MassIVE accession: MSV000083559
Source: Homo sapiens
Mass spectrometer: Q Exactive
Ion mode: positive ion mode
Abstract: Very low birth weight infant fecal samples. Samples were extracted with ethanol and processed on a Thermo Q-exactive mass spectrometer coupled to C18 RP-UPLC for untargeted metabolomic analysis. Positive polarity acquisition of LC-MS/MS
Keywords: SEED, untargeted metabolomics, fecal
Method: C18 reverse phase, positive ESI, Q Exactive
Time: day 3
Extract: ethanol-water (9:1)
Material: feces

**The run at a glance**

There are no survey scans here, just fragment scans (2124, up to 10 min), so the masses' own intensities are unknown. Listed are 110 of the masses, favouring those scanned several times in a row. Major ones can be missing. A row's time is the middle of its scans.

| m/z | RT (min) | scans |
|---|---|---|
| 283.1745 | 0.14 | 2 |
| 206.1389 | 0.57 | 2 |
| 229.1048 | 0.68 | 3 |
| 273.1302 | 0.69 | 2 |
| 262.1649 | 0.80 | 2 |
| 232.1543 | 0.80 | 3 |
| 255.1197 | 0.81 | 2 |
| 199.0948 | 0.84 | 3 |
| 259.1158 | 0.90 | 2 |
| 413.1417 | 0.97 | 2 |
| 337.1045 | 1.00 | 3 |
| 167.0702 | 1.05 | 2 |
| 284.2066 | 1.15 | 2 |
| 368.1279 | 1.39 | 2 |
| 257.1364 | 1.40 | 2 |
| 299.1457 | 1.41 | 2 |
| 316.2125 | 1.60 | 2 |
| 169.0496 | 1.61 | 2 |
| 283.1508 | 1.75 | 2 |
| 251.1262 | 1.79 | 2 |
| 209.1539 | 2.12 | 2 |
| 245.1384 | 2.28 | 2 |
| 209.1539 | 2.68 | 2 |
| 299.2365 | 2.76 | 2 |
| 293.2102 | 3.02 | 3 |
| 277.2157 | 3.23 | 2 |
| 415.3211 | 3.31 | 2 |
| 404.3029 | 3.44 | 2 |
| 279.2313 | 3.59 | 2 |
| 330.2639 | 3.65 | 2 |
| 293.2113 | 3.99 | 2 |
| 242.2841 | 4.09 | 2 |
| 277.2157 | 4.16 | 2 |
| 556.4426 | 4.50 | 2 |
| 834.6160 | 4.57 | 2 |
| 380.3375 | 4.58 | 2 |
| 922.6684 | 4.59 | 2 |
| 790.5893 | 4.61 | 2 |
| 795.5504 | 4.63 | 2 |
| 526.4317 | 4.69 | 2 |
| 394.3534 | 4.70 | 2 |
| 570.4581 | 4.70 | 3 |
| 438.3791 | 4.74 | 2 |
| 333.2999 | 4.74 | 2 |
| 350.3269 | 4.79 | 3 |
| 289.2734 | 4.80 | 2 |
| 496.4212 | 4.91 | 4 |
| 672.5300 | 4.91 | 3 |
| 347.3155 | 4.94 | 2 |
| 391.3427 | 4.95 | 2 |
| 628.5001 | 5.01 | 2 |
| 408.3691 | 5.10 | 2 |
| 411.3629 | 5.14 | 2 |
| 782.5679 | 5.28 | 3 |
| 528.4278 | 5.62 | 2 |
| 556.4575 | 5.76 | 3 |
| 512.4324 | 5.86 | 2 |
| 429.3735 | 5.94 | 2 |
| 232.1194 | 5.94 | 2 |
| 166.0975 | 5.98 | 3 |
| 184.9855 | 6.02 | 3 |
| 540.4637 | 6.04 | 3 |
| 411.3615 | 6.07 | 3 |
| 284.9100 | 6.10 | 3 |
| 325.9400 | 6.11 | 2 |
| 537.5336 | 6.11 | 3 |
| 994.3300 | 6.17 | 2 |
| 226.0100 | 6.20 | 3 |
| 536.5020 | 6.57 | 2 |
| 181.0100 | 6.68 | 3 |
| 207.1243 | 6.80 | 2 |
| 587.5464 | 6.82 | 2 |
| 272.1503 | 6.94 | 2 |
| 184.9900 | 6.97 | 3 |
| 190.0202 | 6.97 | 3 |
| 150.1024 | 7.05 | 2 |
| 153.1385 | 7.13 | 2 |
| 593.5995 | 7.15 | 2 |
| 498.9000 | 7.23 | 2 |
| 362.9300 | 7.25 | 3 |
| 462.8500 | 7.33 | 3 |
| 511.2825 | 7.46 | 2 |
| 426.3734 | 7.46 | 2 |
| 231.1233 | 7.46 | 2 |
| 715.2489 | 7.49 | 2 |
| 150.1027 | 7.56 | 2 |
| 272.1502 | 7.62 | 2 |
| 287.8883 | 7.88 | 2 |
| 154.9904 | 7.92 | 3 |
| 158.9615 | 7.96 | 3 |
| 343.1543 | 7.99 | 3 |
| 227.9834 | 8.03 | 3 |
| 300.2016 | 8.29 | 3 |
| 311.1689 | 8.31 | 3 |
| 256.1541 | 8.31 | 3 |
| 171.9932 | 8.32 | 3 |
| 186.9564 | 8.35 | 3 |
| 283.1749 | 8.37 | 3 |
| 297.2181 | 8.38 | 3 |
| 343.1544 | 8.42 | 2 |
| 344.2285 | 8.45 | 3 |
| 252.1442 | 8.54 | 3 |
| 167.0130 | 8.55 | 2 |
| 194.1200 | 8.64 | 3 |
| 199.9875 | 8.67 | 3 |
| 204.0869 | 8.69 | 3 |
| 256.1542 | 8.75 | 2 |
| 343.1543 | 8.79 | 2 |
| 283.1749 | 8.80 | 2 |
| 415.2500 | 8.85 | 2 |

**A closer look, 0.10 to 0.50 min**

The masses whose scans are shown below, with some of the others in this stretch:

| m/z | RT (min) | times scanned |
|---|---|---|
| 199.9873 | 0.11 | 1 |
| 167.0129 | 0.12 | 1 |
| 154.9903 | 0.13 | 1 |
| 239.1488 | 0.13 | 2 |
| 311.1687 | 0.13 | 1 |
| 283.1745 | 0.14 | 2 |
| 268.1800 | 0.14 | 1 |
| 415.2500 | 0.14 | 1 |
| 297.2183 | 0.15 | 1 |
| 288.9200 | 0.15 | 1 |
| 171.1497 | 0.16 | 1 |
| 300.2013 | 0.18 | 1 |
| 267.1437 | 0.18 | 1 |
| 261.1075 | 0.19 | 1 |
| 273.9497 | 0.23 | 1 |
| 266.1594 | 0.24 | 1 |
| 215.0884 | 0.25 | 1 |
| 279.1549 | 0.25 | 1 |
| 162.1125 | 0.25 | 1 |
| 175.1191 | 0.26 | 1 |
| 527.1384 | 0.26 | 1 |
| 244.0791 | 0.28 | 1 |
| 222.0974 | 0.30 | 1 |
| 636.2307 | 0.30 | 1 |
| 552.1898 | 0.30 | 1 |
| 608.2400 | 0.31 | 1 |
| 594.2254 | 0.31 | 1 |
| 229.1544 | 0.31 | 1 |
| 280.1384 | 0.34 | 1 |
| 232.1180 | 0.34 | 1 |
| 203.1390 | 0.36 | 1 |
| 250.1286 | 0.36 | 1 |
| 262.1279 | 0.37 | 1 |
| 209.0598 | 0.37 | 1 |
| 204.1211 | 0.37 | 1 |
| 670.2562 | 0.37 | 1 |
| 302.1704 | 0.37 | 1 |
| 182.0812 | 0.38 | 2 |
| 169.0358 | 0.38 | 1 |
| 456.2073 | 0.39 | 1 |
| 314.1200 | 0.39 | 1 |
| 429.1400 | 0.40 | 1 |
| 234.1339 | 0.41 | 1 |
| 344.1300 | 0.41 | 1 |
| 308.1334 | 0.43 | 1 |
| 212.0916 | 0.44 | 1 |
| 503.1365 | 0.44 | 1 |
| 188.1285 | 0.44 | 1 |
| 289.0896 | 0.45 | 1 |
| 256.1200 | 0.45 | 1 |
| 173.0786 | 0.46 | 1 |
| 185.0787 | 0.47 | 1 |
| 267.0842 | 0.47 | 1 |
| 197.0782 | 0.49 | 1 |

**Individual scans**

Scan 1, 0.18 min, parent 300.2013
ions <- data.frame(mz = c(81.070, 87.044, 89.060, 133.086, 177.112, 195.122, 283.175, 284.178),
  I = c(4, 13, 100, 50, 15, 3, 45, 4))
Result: Hexaethylene glycol, OCCOCCOCCOCCOCCOCCO; C12H26O7, [M+NH4]+. No standard was run. Class: Organooxygen compounds.
Structure candidates for C12H26O7 [M+NH4]+, most likely first:
Hexaethylene glycol, OCCOCCOCCOCCOCCOCCO 93%
other 7%

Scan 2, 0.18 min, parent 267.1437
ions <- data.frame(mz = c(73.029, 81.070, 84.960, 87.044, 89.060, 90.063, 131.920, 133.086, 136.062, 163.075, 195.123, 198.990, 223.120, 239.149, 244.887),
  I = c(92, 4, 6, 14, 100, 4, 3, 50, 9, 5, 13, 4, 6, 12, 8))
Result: Assigned product ions: 239.149 C10H23O6+, 195.123 C8H19O5+, 133.086 C6H13O3+, 89.060 C4H9O2+, 87.044 C4H7O2+, 73.029 C3H5O2+. C11H23O7+; most likely C11H22O7 as [M+H]+. No structure assigned. Class: Carboxylic acids and derivatives.
Structure candidates for C11H22O7 [M+H]+, most likely first:
O=COCCOCCOCCOCCOCCO (in silico) 22%
other 78%

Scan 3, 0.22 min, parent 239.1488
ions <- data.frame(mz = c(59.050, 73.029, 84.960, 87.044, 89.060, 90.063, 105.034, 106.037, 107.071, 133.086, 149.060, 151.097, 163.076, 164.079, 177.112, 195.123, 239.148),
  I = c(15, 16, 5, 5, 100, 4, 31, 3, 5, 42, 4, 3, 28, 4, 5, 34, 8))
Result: Ion formula C10H23O6+; adduct and structure open. Class: Organooxygen compounds. Possibly formed in the source.

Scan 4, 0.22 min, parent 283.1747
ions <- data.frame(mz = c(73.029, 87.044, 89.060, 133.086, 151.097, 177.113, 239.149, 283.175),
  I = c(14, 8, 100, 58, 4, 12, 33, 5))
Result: Appears at about the same time as scan 1, and the two masses fit one molecule, C12H26O7, as [M+NH4]+ there and [M+H]+ here. Fragments: 133.086 C6H13O3+, 89.060 C4H9O2+. Neutral formula C12H26O7 ([M+H]+); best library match Hexaethylene glycol, SMILES OCCOCCOCCOCCOCCOCCO. Isomers are not excluded.

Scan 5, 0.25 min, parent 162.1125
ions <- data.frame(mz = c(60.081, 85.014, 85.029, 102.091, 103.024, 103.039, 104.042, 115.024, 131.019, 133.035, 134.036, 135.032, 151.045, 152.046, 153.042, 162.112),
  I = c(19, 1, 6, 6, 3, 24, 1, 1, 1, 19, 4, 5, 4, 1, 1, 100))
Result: Ion formula C7H16NO3+; adduct and structure open. Class: Organonitrogen compounds.

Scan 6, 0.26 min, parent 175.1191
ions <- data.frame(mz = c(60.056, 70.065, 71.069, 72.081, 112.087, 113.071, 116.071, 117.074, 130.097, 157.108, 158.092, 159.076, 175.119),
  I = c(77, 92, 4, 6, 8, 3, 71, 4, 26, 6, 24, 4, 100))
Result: Arginine, C6H14N4O2, [M+H]+, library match (level 2). SMILES N=C(N)NCCCC(N)C(=O)O

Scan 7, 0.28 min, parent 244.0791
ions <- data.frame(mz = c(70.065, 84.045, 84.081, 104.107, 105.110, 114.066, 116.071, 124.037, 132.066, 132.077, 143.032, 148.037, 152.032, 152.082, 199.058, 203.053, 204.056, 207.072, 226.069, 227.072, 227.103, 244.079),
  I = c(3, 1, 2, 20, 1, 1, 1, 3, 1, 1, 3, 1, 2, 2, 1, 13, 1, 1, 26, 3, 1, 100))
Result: Peaks explained: 226.069 C8H13NNaO5+, 104.107 C5H14NO+. C8H15NNaO6+; most likely C8H15NO6 as [M+Na]+. No structure assigned. Class: Organooxygen compounds.
Structure candidates for C8H15NO6 [M+Na]+, most likely first:
N-acetylglucosamine, CC(=O)NC1C(O)OC(CO)C(O)C1O 6%
N#CCC(O)C(O)C(O)C(O)C(O)CO (in silico) 5%
N-Acetyl-D-Mannosamine, CC(=O)NC(C=O)C(O)C(O)C(O)CO 4%
2-ethanimidoyl-6-(hydroxymethyl)oxane-2,3,4,5-tetrol, CC(=N)C1(O)OC(CO)C(O)C(O)C1O 3%
other 82%

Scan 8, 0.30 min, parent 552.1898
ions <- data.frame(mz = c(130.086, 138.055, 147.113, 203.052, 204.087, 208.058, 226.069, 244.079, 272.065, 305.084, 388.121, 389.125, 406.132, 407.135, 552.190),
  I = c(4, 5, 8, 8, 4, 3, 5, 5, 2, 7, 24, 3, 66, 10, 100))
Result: Assigned ions: 388.121 C14H23NNaO10+, 305.084 C10H18NaO9+, 244.079 C8H15NNaO6+, 203.052 C6H12NaO6+. [M+Na]+ of C20H35NO15. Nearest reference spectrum Glycan H-Trisaccharide, CC(=O)NC1C(O)OC(CO)C(OC2OC(CO)C(O)C(O)C2OC2OC(C)C(O)C(O)C2O)C1O; the fit is partial, so an isomer is as likely. The spectrum does not separate it from Glycan Le-X Trisaccharide (CC(=O)NC1C(O)OC(CO)C(OC2OC(CO)C(O)C(O)C2O)C1OC1OC(C)C(O)C(O)C1O).

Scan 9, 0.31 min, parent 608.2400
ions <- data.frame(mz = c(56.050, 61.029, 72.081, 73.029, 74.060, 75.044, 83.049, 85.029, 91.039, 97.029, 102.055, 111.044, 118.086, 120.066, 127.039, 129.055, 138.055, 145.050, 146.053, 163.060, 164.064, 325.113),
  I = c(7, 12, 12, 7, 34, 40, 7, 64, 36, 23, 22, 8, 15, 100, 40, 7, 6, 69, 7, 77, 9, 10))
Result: Low-mass fragments fit 120.066 C4H10NO3+, 91.039 C3H7O3+, 85.029 C4H5O2+, 75.044 C3H7O2+, 74.060 C3H8NO+.

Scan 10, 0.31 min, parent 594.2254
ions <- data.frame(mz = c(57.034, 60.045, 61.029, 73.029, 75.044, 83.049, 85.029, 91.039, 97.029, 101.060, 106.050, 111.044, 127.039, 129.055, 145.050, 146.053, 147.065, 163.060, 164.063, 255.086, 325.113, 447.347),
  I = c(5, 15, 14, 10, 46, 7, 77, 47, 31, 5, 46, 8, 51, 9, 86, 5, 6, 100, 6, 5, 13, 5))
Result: Low-mass fragments fit 106.050 C3H8NO3+, 91.039 C3H7O3+, 85.029 C4H5O2+, 75.044 C3H7O2+, 60.045 C2H6NO+.

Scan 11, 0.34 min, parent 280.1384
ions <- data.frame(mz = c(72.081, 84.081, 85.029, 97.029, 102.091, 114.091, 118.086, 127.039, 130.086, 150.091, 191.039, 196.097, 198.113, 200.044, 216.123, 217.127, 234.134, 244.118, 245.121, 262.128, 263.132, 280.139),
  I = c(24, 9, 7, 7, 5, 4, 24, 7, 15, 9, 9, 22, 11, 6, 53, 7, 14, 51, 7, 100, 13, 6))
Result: Fragment formulas: 262.128 C11H20NO6+, 244.118 C11H18NO5+, 216.123 C10H18NO4+. C11H22NO7+; most likely C11H21NO7 as [M+H]+. No structure assigned.
Structure candidates for C11H21NO7 [M+H]+, most likely first:
N-(1-deoxy-fructopyranos-1-yl)-valine betaine, CC(C)C(NCC1(O)OCC(O)C(O)C1O)C(=O)O 16%
N-(1-Deoxy-1-fructosyl)valine, CC(C)C(NCC1(O)OC(CO)C(O)C1O)C(=O)O 13%
CC(C)C(NCC(=O)C(O)C(O)C(O)CO)C(=O)O 11%
other 60%

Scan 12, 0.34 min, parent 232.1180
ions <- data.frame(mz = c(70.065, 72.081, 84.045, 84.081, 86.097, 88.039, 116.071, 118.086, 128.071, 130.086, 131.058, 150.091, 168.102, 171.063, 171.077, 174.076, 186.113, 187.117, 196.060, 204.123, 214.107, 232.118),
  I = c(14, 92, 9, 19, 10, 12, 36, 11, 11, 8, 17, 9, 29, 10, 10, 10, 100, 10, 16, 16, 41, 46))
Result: Assigned product ions: 186.113 C9H16NO3+, 72.081 C4H10N+. Ion formula C10H18NO5+; adduct and structure open. Class: Carboxylic acids and derivatives.

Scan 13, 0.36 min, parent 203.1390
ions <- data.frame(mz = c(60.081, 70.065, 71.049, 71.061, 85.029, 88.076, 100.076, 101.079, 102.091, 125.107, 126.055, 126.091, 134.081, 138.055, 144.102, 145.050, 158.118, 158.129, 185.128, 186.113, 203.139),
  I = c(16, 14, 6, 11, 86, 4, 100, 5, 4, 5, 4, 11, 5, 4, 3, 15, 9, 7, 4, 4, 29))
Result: Assigned product ions: 126.091 C7H12NO+, 100.076 C5H10NO+, 85.029 C4H5O2+, 71.061 C3H7N2+, 70.065 C4H8N+, 60.081 C3H10N+. Ion formula C9H19N2O3+; adduct and structure open.

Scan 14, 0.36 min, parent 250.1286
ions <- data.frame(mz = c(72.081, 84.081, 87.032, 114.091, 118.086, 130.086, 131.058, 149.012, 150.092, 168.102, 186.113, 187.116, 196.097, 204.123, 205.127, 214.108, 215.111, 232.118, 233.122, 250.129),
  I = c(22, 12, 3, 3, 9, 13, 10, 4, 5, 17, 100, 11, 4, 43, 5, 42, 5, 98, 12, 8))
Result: C10H20NO6+; most likely C10H19NO6 as [M+H]+. No structure assigned.
Structure candidates for C10H19NO6 [M+H]+, most likely first:
CC(C)C(NCC1(O)OCC(O)C1O)C(=O)O (in silico) 14%
CC(C)C(NCC(=O)C(O)C(O)CO)C(=O)O 13%
O=C(O)CCCCNCC1(O)OCC(O)C1O 4%
other 69%

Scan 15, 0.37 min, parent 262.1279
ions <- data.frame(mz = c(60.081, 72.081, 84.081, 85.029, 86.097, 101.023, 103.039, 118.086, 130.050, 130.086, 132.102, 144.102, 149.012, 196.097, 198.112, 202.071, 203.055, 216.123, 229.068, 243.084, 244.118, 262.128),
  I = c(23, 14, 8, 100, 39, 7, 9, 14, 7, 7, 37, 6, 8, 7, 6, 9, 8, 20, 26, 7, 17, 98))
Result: Comes out with scan 11, and together they fit one molecule, C11H21NO7, as [M+H]+ there and [M+H-H2O]+ here. Without that clue: Assigned ions: 132.102 C6H14NO2+, 86.097 C5H12N+, 85.029 C4H5O2+, 60.081 C3H10N+. CAR 4:1;O2, C11H19NO6, [M+H]+; acylcarnitine by its class-specific fragments.

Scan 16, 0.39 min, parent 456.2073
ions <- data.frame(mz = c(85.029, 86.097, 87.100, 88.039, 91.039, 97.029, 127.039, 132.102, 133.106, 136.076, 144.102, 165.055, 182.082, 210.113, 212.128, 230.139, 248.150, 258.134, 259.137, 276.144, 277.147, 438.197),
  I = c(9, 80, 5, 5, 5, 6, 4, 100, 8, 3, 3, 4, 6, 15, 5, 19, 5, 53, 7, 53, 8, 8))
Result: C18H34NO12+; most likely C18H33NO12 as [M+H]+. No structure assigned.
Structure candidates for C18H33NO12 [M+H]+, most likely first:
CC(C)CC(NCC1(O)OC(CO)C(OC2OC(CO)C(O)C(O)C2O)C1O)C(=O)O 10%
CC(C)CC(NCC1(O)OCC(O)C(OC2OC(CO)C(O)C(O)C2O)C1O)C(=O)O 8%
other 82%

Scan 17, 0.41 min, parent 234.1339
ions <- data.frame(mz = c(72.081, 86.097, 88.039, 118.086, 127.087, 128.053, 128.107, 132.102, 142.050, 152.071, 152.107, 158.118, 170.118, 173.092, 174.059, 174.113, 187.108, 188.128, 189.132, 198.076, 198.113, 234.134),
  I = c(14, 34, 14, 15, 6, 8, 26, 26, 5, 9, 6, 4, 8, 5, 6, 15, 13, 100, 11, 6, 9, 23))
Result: C10H20NO5+; most likely C10H19NO5 as [M+H]+. No structure assigned. Class: Carboxylic acids and derivatives.
Structure candidates for C10H19NO5 [M+H]+, most likely first:
CC(C)CC(NCC(O)CC(=O)O)C(=O)O (in silico) 11%
CC(C)CC(NC(=O)CC(O)CO)C(=O)O (in silico) 3%
other 86%

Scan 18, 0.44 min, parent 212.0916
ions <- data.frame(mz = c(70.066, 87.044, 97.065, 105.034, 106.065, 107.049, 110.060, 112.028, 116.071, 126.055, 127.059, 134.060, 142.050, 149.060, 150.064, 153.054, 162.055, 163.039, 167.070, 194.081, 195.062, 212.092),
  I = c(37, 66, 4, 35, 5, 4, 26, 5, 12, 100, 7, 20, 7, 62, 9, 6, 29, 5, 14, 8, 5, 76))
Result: Assigned ions: 149.060 C9H9O2+, 126.055 C6H8NO2+, 87.044 C4H7O2+. Ion formula C10H14NO4+; adduct and structure open.
Structure candidates for C10H13NO4 [M+H]+, most likely first:
4-(3-hydroxy-2-methyl-4-oxo-1-pyridinyl)butanoic acid, Cc1c(O)c(=O)ccn1CCCC(=O)O 26%
other 74%

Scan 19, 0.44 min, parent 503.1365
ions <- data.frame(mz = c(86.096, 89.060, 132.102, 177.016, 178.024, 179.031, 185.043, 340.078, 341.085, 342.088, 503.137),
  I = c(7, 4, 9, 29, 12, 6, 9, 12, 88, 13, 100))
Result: Peaks explained: 341.085 C13H18NaO9+, 185.043 C6H10NaO5+, 177.016 C7H6NaO4+. C19H28NaO14+; most likely C19H28O14 as [M+Na]+. No structure assigned. Class: Organooxygen compounds.
Structure candidates for C19H28O14 [M+Na]+, most likely first:
COc1cc(O)cc(OC2OC(CO)C(O)C(O)C2O)c1OC1OC(CO)C(O)C(O)C1O (in silico) 11%
COc1c(OC2OC(CO)C(O)C(O)C2O)ccc(OC2OC(CO)C(O)C(O)C2O)c1O (in silico) 4%
COc1cc(OC2OC(CO)C(O)C(O)C2O)cc(O)c1OC1OC(CO)C(O)C(O)C1O (in silico) 4%
other 81%

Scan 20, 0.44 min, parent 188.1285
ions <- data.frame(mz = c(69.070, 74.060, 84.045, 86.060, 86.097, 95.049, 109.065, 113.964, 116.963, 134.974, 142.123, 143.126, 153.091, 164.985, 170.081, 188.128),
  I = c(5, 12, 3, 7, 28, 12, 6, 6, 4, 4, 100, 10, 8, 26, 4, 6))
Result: Fragment formulas: 142.123 C8H16NO+, 95.049 C6H7O+, 86.097 C5H12N+, 74.060 C3H8NO+. Ion formula C9H18NO3+; adduct and structure open. Class: Carboxylic acids and derivatives. Possibly formed in the source.

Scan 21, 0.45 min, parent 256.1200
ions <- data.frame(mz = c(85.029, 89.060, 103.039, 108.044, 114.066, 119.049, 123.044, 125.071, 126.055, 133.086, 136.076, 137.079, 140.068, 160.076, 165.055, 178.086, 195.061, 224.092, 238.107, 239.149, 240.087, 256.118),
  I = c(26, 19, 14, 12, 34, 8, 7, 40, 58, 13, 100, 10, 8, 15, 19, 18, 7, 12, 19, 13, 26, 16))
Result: Low-mass fragments fit 103.039 C4H7O3+, 89.060 C4H9O2+, 85.029 C4H5O2+.

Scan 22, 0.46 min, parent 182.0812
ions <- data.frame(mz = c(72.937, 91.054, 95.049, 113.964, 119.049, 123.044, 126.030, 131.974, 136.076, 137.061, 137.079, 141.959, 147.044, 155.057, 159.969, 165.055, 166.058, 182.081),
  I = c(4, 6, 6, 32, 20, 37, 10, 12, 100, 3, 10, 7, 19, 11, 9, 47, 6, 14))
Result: Tentative: Tyrosine (C9H11NO3, [M+H]+), NC(Cc1ccc(O)cc1)C(=O)O, or a close isomer. Belongs to Organic acids and derivatives > Carboxylic acids and derivatives.

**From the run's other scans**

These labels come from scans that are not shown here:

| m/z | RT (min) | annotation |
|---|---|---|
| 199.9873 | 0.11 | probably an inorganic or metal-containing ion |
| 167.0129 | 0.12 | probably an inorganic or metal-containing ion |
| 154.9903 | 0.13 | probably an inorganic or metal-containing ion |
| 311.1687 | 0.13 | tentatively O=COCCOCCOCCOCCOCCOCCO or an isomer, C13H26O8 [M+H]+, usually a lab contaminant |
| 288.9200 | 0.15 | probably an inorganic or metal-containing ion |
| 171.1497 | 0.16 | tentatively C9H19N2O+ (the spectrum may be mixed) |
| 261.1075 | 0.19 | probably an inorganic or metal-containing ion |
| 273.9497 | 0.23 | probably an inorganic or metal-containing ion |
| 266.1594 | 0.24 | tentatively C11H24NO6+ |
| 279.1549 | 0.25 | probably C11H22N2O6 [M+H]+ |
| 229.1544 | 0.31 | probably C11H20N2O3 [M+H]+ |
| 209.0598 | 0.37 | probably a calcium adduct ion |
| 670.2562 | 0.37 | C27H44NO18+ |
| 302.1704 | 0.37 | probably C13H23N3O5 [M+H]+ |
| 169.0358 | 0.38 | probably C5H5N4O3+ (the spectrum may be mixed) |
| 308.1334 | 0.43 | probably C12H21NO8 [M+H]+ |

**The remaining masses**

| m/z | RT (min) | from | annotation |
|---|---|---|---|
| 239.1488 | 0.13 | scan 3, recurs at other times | C10H23O6+ (perhaps background, or a peak's tail) |
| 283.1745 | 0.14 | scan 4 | putatively Hexaethylene glycol, C12H26O7 [M+H]+, usually a lab contaminant |
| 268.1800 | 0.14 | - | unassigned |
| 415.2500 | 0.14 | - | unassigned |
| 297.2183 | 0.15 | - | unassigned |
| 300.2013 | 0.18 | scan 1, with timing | probably [M+NH4]+ of the molecule that gives 283.1745 (putatively Hexaethylene glycol), usually a lab contaminant |
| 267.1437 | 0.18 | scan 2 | probably C11H22O7 [M+H]+ |
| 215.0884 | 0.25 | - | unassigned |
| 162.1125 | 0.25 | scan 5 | C7H16NO3+ |
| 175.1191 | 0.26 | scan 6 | putatively Arginine, C6H14N4O2 [M+H]+ |
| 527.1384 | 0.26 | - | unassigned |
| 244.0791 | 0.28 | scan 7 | probably C8H15NO6 [M+Na]+ |
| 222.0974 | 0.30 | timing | probably [M+H]+ of the molecule that gives 244.0791 (C8H15NO6) |
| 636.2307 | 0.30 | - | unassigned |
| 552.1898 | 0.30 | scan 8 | tentatively Glycan H-Trisaccharide or an isomer, C20H35NO15 [M+Na]+ |
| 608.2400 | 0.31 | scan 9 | unassigned |
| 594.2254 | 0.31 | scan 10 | unassigned |
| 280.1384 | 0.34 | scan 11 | probably C11H21NO7 [M+H]+ |
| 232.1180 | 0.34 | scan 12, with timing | probably [M+H-H2O]+ of the molecule that gives 250.1286 (C10H19NO6) |
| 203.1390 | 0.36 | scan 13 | C9H19N2O3+ |
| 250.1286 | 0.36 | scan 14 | probably C10H19NO6 [M+H]+ |
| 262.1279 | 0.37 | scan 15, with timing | CAR 4:1;O2, C11H19NO6 [M+H]+, though it may just be [M+H-H2O]+ of the molecule that gives 280.1384 (C11H21NO7) |
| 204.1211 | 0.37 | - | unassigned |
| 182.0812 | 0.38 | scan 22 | tentatively Tyrosine or an isomer, C9H11NO3 [M+H]+ |
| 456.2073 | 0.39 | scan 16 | probably C18H33NO12 [M+H]+ |
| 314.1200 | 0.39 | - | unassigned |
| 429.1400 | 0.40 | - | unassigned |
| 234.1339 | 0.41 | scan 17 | probably C10H19NO5 [M+H]+ |
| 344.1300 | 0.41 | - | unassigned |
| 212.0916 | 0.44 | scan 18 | C10H14NO4+ |
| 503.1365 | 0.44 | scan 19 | probably C19H28O14 [M+Na]+ |
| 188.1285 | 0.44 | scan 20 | C9H18NO3+ |
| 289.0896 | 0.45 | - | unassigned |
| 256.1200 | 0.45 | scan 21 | unassigned |
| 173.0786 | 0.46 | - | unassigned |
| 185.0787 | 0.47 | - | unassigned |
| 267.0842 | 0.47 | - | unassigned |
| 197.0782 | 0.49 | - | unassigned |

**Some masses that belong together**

- At 0.14 min, 2 masses probably come from one molecule, putatively Hexaethylene glycol (C12H26O7), usually a lab contaminant: 283.1745 [M+H]+ and 300.2013 [M+NH4]+.
- At 0.28 min, 2 masses probably come from one molecule, C8H15NO6: 244.0791 [M+Na]+ and 222.0974 [M+H]+.
- At 0.36 min, 2 masses probably come from one molecule, C10H19NO6: 250.1286 [M+H]+ and 232.1180 [M+H-H2O]+.